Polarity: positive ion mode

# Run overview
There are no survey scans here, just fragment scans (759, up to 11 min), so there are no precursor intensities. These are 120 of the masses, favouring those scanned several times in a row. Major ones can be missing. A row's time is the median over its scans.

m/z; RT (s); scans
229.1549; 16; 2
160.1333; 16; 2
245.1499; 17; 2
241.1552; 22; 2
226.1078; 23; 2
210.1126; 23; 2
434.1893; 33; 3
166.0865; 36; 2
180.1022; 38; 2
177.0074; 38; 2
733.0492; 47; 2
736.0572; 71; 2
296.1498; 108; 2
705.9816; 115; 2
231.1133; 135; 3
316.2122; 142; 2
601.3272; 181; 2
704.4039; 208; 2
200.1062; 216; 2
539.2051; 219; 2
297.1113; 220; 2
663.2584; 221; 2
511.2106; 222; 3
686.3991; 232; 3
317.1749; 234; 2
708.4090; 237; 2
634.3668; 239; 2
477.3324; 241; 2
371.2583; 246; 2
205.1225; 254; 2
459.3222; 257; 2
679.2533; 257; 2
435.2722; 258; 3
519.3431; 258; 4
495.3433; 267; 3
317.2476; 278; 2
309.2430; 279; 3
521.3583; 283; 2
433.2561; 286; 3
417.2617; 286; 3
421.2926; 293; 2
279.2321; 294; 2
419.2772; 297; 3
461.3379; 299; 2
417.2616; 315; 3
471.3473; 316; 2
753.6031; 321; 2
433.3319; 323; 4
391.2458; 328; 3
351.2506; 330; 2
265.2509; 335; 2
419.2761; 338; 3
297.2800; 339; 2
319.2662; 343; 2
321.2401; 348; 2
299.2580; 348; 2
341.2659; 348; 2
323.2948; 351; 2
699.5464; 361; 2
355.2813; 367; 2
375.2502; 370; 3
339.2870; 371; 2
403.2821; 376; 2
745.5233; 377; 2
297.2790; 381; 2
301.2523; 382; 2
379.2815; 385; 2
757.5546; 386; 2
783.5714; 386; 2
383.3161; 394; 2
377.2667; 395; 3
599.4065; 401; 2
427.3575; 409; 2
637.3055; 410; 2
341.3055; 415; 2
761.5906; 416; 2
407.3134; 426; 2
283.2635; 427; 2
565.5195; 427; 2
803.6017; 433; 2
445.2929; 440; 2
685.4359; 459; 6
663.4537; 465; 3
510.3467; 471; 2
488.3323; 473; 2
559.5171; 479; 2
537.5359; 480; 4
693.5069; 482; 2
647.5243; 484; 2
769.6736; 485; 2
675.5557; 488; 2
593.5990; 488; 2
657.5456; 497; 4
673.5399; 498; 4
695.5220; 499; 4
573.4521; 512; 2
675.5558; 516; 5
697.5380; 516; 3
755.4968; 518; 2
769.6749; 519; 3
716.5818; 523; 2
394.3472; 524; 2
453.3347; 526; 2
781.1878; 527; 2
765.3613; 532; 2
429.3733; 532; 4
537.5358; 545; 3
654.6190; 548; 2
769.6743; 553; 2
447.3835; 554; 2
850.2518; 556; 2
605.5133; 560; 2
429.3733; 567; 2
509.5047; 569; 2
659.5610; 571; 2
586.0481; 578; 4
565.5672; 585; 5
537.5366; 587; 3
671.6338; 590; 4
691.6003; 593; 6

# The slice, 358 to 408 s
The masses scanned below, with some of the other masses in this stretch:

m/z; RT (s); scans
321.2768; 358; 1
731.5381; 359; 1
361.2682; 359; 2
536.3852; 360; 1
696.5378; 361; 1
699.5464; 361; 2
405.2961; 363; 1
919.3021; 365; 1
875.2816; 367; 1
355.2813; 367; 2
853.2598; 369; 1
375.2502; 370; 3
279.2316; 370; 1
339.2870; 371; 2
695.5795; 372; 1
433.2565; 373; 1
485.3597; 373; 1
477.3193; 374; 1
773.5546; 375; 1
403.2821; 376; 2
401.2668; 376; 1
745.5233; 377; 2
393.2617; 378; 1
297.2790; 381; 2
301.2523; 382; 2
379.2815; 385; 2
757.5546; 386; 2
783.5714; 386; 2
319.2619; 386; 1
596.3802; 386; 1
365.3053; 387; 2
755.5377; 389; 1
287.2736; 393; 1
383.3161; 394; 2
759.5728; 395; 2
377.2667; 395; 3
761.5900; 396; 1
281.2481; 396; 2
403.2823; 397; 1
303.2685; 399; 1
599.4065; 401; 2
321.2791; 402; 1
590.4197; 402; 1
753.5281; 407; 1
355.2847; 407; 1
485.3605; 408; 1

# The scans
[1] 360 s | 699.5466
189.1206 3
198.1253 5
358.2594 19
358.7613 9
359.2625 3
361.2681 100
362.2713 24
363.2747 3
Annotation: Tentative formulas, best first: C39H76N2O6P+ 0.13.

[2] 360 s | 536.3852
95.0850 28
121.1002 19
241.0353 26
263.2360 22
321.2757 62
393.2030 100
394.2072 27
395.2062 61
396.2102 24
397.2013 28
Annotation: No annotation.

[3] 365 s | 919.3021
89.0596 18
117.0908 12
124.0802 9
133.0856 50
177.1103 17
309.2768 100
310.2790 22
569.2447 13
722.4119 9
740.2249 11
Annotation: Fragments with one fitting formula: 89.0596 C4H9O2+. Possible markers: 89.0596 (polyethylene glycol unit).

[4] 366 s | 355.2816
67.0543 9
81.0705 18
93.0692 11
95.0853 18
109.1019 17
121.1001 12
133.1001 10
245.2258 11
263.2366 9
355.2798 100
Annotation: Level 3: C21H38O4 | [M+H]+ | MG 18:2 or isomer. Double-bond position and branching are not determined. (monoacylglycerol).
Peaks: m/z 263.2366 C18H31O+ (loss of C3H8O3); m/z 245.2258 C18H29+; m/z 109.1019 C8H13+; m/z 95.0853 C7H11+; m/z 93.0692 C7H9+; m/z 81.0705 C6H9+

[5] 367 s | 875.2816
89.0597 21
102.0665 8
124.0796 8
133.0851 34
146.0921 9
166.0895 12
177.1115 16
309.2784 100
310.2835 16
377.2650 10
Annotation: Fragments with one fitting formula: 146.0921 C5H12N3O2+, 89.0597 C4H9O2+. Possible markers: 89.0597 (polyethylene glycol unit).

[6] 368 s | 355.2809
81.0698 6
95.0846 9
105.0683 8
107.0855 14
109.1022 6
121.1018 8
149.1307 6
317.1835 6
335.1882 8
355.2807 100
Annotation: Fragments with one fitting formula: 121.1018 C9H13+, 109.1022 C8H13+, 107.0855 C8H11+, 81.0698 C6H9+.

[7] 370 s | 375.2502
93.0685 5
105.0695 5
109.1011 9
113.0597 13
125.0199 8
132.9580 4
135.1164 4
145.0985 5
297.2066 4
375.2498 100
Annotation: Tentative composition C21H36NaO4+.
Structure candidates for C21H36O4 [M+Na]+, most likely first: 5-(7-carboxyheptyl)-2-hexylcyclohex-3-ene-1-carboxylic acid, CCCCCCC1C=CC(CCCCCCCC(=O)O)CC1C(=O)O, p=11%; other, p=89%
Peaks: m/z 375.2498 precursor; m/z 297.2066 C17H29O4+ (loss of C4H7Na); m/z 135.1164 C10H15+; m/z 113.0597 C6H9O2+; m/z 109.1011 C8H13+; m/z 105.0695 C8H9+

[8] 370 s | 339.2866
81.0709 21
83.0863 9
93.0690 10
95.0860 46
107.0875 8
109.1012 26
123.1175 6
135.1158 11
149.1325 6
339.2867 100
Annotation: Fragments with one fitting formula: 123.1175 C9H15+, 109.1012 C8H13+, 95.0860 C7H11+, 83.0863 C6H11+, 81.0709 C6H9+.

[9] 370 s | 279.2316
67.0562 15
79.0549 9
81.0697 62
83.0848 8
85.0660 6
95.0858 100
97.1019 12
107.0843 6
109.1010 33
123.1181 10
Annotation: The ion is C18H31O2+. Class: Fatty Acyls.
Peaks: m/z 123.1181 C9H15+; m/z 109.1010 C8H13+; m/z 97.1019 C7H13+; m/z 95.0858 C7H11+; m/z 85.0660 C5H9O+; m/z 83.0848 C6H11+; m/z 81.0697 C6H9+; m/z 79.0549 C6H7+

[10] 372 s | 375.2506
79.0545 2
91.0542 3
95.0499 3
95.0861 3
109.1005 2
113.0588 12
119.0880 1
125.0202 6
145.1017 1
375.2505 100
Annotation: Tentative composition C21H36NaO4+. The call may need more than this one scan.
Peaks: m/z 375.2505 precursor; m/z 145.1017 C11H13+; m/z 125.0202 C4H6NaO3+; m/z 113.0588 C6H9O2+; m/z 109.1005 C8H13+; m/z 95.0861 C7H11+; m/z 95.0499 C6H7O+; m/z 91.0542 C7H7+; m/z 79.0545 C6H7+

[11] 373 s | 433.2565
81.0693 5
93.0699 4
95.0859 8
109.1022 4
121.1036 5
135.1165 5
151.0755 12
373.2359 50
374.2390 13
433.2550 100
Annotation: C23H38NaO6+; most likely C23H38O6 as [M+Na]+. No structure assigned.
Peaks: m/z 433.2550 precursor; m/z 373.2359 C21H34NaO4+ (loss of C2H4O2); m/z 151.0755 C9H11O2+; m/z 135.1165 C10H15+; m/z 109.1022 C8H13+; m/z 95.0859 C7H11+; m/z 93.0699 C7H9+; m/z 81.0693 C6H9+

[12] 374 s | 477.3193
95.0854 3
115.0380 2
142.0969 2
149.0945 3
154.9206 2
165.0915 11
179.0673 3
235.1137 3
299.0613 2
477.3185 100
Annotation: Fragments with one fitting formula: 95.0854 C7H11+.

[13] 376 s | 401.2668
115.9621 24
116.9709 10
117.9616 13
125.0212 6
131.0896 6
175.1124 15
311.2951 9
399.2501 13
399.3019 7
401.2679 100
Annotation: Tentative composition C23H38NaO4+. A better scan would help confirm this.

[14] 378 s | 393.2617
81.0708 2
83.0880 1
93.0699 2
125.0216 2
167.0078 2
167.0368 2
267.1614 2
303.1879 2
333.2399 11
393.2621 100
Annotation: Tentative composition C21H38NaO5+.
Structure candidates for C21H38O5 [M+Na]+, most likely first: [(2R,4R)-2-acetyloxy-1-hydroxyheptadec-16-en-4-yl] acetate, C=CCCCCCCCCCCCC(CC(CO)OC(C)=O)OC(C)=O, p=11%; CCCCCCC(CC1OC1CCCCCCCC(=O)OC)OC(C)=O, p=5%; other, p=84%
Peaks: m/z 393.2621 precursor; m/z 333.2399 C19H34NaO3+ (loss of C2H4O2); m/z 267.1614 C15H23O4+; m/z 125.0216 C4H6NaO3+; m/z 93.0699 C7H9+; m/z 81.0708 C6H9+

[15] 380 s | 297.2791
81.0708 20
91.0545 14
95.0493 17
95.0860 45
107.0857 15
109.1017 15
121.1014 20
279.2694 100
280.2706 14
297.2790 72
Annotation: C19H37O2+; most likely C19H36O2 as [M+H]+. No structure assigned.
Peaks: m/z 297.2790 precursor; m/z 279.2694 C19H35O+ (loss of H2O); m/z 121.1014 C9H13+; m/z 109.1017 C8H13+; m/z 107.0857 C8H11+; m/z 95.0860 C7H11+; m/z 95.0493 C6H7O+; m/z 91.0545 C7H7+; m/z 81.0708 C6H9+

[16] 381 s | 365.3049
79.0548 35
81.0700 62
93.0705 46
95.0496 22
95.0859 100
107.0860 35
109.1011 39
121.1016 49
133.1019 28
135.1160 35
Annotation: The ion is C23H41O3+.
Peaks: m/z 135.1160 C10H15+; m/z 133.1019 C10H13+; m/z 121.1016 C9H13+; m/z 109.1011 C8H13+; m/z 107.0860 C8H11+; m/z 95.0859 C7H11+; m/z 95.0496 C6H7O+; m/z 93.0705 C7H9+; m/z 81.0700 C6H9+; m/z 79.0548 C6H7+

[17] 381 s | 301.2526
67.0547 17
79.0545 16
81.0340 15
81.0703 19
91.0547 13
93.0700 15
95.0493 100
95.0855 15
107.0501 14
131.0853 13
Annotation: The ion is C21H33O+.
Structure candidates, most likely first: 2-[(1E,8Z,11Z)-heptadeca-1,8,11-trienyl]furan, CCCCCC=CCC=CCCCCCC=Cc1ccco1 as [M+H]+, p=44%; 1,4-Epoxy-16-hydroxyheneicos-1,3,12,14-tetraene, CCCCCC(O)C=CC=CCCCCCCCc1ccco1 as [M+H-H2O]+, p=9%; other, p=47%
Peaks: m/z 131.0853 C10H11+; m/z 107.0501 C7H7O+; m/z 95.0855 C7H11+; m/z 95.0493 C6H7O+; m/z 93.0700 C7H9+; m/z 91.0547 C7H7+; m/z 81.0703 C6H9+; m/z 81.0340 C5H5O+; m/z 79.0545 C6H7+; m/z 67.0547 C5H7+

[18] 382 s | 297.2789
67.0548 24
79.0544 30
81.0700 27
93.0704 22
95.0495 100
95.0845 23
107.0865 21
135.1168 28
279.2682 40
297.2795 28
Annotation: C19H37O2+; most likely C19H36O2 as [M+H]+. No structure assigned.
Peaks: m/z 297.2795 precursor; m/z 279.2682 C19H35O+ (loss of H2O); m/z 135.1168 C10H15+; m/z 107.0865 C8H11+; m/z 95.0495 C6H7O+; m/z 93.0704 C7H9+; m/z 81.0700 C6H9+; m/z 79.0544 C6H7+; m/z 67.0548 C5H7+

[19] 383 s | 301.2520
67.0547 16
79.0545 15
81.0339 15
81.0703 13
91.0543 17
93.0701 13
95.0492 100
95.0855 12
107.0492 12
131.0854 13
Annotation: The ion is C21H33O+.
Structure candidates, most likely first: 2-[(1E,8Z,11Z)-heptadeca-1,8,11-trienyl]furan, CCCCCC=CCC=CCCCCCC=Cc1ccco1 as [M+H]+, p=44%; 1,4-Epoxy-16-hydroxyheneicos-1,3,12,14-tetraene, CCCCCC(O)C=CC=CCCCCCCCc1ccco1 as [M+H-H2O]+, p=9%; other, p=47%
Peaks: m/z 131.0854 C10H11+; m/z 107.0492 C7H7O+; m/z 95.0855 C7H11+; m/z 95.0492 C6H7O+; m/z 93.0701 C7H9+; m/z 91.0543 C7H7+; m/z 81.0703 C6H9+; m/z 81.0339 C5H5O+; m/z 79.0545 C6H7+; m/z 67.0547 C5H7+

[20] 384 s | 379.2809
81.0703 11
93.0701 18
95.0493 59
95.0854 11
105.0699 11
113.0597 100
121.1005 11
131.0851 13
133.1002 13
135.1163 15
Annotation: C23H39O4+; most likely C23H38O4 as [M+H]+. No structure assigned.
Structure candidates for C23H38O4 [M+H]+, most likely first: Persenone A, CCCCCC=CCC=CCCCCCC=CC(=O)CC(O)COC(C)=O, p=49%; other, p=51%
Peaks: m/z 135.1163 C10H15+; m/z 131.0851 C10H11+; m/z 121.1005 C9H13+; m/z 113.0597 C6H9O2+; m/z 105.0699 C8H9+; m/z 95.0854 C7H11+; m/z 95.0493 C6H7O+; m/z 93.0701 C7H9+; m/z 81.0703 C6H9+

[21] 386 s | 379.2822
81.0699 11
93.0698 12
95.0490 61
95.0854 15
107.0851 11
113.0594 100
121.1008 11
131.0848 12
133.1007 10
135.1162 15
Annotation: C23H39O4+; most likely C23H38O4 as [M+H]+. No structure assigned.
Structure candidates for C23H38O4 [M+H]+, most likely first: Persenone A, CCCCCC=CCC=CCCCCCC=CC(=O)CC(O)COC(C)=O, p=49%; other, p=51%
Peaks: m/z 135.1162 C10H15+; m/z 133.1007 C10H13+; m/z 131.0848 C10H11+; m/z 121.1008 C9H13+; m/z 113.0594 C6H9O2+; m/z 107.0851 C8H11+; m/z 95.0854 C7H11+; m/z 95.0490 C6H7O+; m/z 93.0698 C7H9+; m/z 81.0699 C6H9+

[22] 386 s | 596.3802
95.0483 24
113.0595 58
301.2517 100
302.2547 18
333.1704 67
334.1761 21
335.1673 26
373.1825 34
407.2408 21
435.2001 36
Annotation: Not annotated.

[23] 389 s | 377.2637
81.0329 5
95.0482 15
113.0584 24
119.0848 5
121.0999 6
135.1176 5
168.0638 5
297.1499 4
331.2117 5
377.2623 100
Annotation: Fragments with one fitting formula: 135.1176 C10H15+.

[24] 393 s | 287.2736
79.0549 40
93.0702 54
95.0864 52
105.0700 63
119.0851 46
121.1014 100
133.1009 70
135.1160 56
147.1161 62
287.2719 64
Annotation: Tentative formulas, best first: C21H35+ 0.84. Under C21H35+: peaks explained: 147.1161 C11H15+, 135.1160 C10H15+, 133.1009 C10H13+, 121.1014 C9H13+, 119.0851 C9H11+, 105.0700 C8H9+, 95.0864 C7H11+, 93.0702 C7H9+, 79.0549 C6H7+.

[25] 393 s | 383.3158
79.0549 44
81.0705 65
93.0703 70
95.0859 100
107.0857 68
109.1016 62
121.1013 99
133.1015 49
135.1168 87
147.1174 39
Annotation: C23H43O4+; most likely C23H42O4 as [M+H]+. No structure assigned.
Peaks: m/z 147.1174 C11H15+; m/z 135.1168 C10H15+; m/z 133.1015 C10H13+; m/z 121.1013 C9H13+; m/z 109.1016 C8H13+; m/z 107.0857 C8H11+; m/z 95.0859 C7H11+; m/z 93.0703 C7H9+; m/z 81.0705 C6H9+; m/z 79.0549 C6H7+

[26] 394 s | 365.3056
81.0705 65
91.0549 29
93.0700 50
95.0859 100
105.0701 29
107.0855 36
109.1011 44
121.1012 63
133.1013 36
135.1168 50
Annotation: The ion is C23H41O3+.
Peaks: m/z 135.1168 C10H15+; m/z 133.1013 C10H13+; m/z 121.1012 C9H13+; m/z 109.1011 C8H13+; m/z 107.0855 C8H11+; m/z 105.0701 C8H9+; m/z 95.0859 C7H11+; m/z 93.0700 C7H9+; m/z 91.0549 C7H7+; m/z 81.0705 C6H9+

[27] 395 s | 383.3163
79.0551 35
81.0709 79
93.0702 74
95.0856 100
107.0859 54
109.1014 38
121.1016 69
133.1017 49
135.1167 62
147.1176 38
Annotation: C23H43O4+; most likely C23H42O4 as [M+H]+. No structure assigned. Class: Fatty Acyls.
Structure candidates for C23H42O4 [M+H]+, most likely first: 2,4-dihydroxyhenicosa-12,15-dienyl acetate, CCCCCC=CCC=CCCCCCCCC(O)CC(O)COC(C)=O, p=37%; other, p=63%
Peaks: m/z 147.1176 C11H15+; m/z 135.1167 C10H15+; m/z 133.1017 C10H13+; m/z 121.1016 C9H13+; m/z 109.1014 C8H13+; m/z 107.0859 C8H11+; m/z 95.0856 C7H11+; m/z 93.0702 C7H9+; m/z 81.0709 C6H9+; m/z 79.0551 C6H7+

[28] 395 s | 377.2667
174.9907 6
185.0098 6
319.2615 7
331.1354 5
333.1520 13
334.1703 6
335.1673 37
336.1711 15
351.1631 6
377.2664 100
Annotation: Tentative composition C21H38NaO4+. A better scan would help confirm this.

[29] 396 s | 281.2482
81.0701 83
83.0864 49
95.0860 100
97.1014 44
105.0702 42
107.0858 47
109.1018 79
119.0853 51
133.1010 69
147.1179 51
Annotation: The ion is C18H33O2+. Class: Fatty Acyls.
Peaks: m/z 147.1179 C11H15+; m/z 133.1010 C10H13+; m/z 119.0853 C9H11+; m/z 109.1018 C8H13+; m/z 107.0858 C8H11+; m/z 105.0702 C8H9+; m/z 97.1014 C7H13+; m/z 95.0860 C7H11+; m/z 83.0864 C6H11+; m/z 81.0701 C6H9+

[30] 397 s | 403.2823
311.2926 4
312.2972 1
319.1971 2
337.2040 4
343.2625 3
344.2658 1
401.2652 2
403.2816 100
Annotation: C23H40NaO4+; most likely C23H40O4 as [M+Na]+. No structure assigned.

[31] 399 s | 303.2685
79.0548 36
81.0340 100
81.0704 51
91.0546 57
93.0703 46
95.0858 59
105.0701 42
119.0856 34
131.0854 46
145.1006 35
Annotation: The ion is C21H35O+.
Peaks: m/z 145.1006 C11H13+; m/z 131.0854 C10H11+; m/z 119.0856 C9H11+; m/z 105.0701 C8H9+; m/z 95.0858 C7H11+; m/z 93.0703 C7H9+; m/z 91.0546 C7H7+; m/z 81.0704 C6H9+; m/z 81.0340 C5H5O+; m/z 79.0548 C6H7+

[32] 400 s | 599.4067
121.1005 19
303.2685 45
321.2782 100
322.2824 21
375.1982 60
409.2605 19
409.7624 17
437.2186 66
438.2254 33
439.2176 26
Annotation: Unassigned.

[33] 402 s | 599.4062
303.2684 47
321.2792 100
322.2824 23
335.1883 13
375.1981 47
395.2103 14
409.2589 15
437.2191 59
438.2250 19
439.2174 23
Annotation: No confident match or formula.

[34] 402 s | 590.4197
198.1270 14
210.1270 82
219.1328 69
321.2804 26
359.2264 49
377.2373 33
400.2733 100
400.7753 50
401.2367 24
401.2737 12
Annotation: Unknown.

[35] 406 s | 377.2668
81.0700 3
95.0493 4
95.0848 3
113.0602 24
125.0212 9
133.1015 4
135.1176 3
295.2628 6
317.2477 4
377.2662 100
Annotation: C21H38NaO4+; most likely C21H38O4 as [M+Na]+. No structure assigned. A better scan would help confirm this.
Structure candidates for C21H38O4 [M+Na]+, most likely first: Persenone B, CCCCCCCCCCCCCC=CC(=O)CC(O)COC(C)=O, p=26%; 15-(2-methyl-1,3-dioxolan-2-yl)pentadec-9-en-5-yl acetate, CCCCC(CCCC=CCCCCCC1(C)OCCO1)OC(C)=O, p=5%; other, p=69%
Peaks: m/z 377.2662 precursor; m/z 135.1176 C10H15+; m/z 133.1015 C10H13+; m/z 125.0212 C4H6NaO3+; m/z 113.0602 C6H9O2+; m/z 95.0848 C7H11+; m/z 95.0493 C6H7O+; m/z 81.0700 C6H9+

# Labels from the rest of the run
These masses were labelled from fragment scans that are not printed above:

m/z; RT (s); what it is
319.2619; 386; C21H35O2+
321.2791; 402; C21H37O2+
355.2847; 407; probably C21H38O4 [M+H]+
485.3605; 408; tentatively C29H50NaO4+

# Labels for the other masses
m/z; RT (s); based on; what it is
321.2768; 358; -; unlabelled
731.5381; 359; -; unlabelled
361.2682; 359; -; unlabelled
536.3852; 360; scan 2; unlabelled
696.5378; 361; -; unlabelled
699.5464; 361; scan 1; unlabelled
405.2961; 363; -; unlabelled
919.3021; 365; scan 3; unlabelled
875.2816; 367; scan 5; unlabelled
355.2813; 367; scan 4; tentatively MG 18:2 or an isomer, C21H38O4 [M+H]+
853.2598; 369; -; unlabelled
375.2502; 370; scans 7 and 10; tentatively C21H36NaO4+
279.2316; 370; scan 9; C18H31O2+
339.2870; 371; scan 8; unlabelled
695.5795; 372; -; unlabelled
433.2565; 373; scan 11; probably C23H38O6 [M+Na]+
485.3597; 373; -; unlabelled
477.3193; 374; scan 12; unlabelled
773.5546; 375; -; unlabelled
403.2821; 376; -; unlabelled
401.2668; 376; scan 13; tentatively C23H38NaO4+
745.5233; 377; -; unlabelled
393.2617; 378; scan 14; tentatively C21H38NaO5+
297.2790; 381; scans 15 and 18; probably C19H36O2 [M+H]+
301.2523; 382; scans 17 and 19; C21H33O+
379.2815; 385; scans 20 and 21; probably C23H38O4 [M+H]+
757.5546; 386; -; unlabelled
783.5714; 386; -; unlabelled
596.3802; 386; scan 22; unlabelled
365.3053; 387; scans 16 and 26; C23H41O3+
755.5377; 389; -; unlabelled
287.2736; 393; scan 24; unlabelled
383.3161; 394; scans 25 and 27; probably C23H42O4 [M+H]+
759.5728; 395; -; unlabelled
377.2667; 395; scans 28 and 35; probably C21H38O4 [M+Na]+
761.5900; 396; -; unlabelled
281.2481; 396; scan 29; C18H33O2+
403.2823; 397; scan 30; probably C23H40O4 [M+Na]+
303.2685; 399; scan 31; C21H35O+
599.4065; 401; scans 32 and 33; unlabelled
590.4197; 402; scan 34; unlabelled
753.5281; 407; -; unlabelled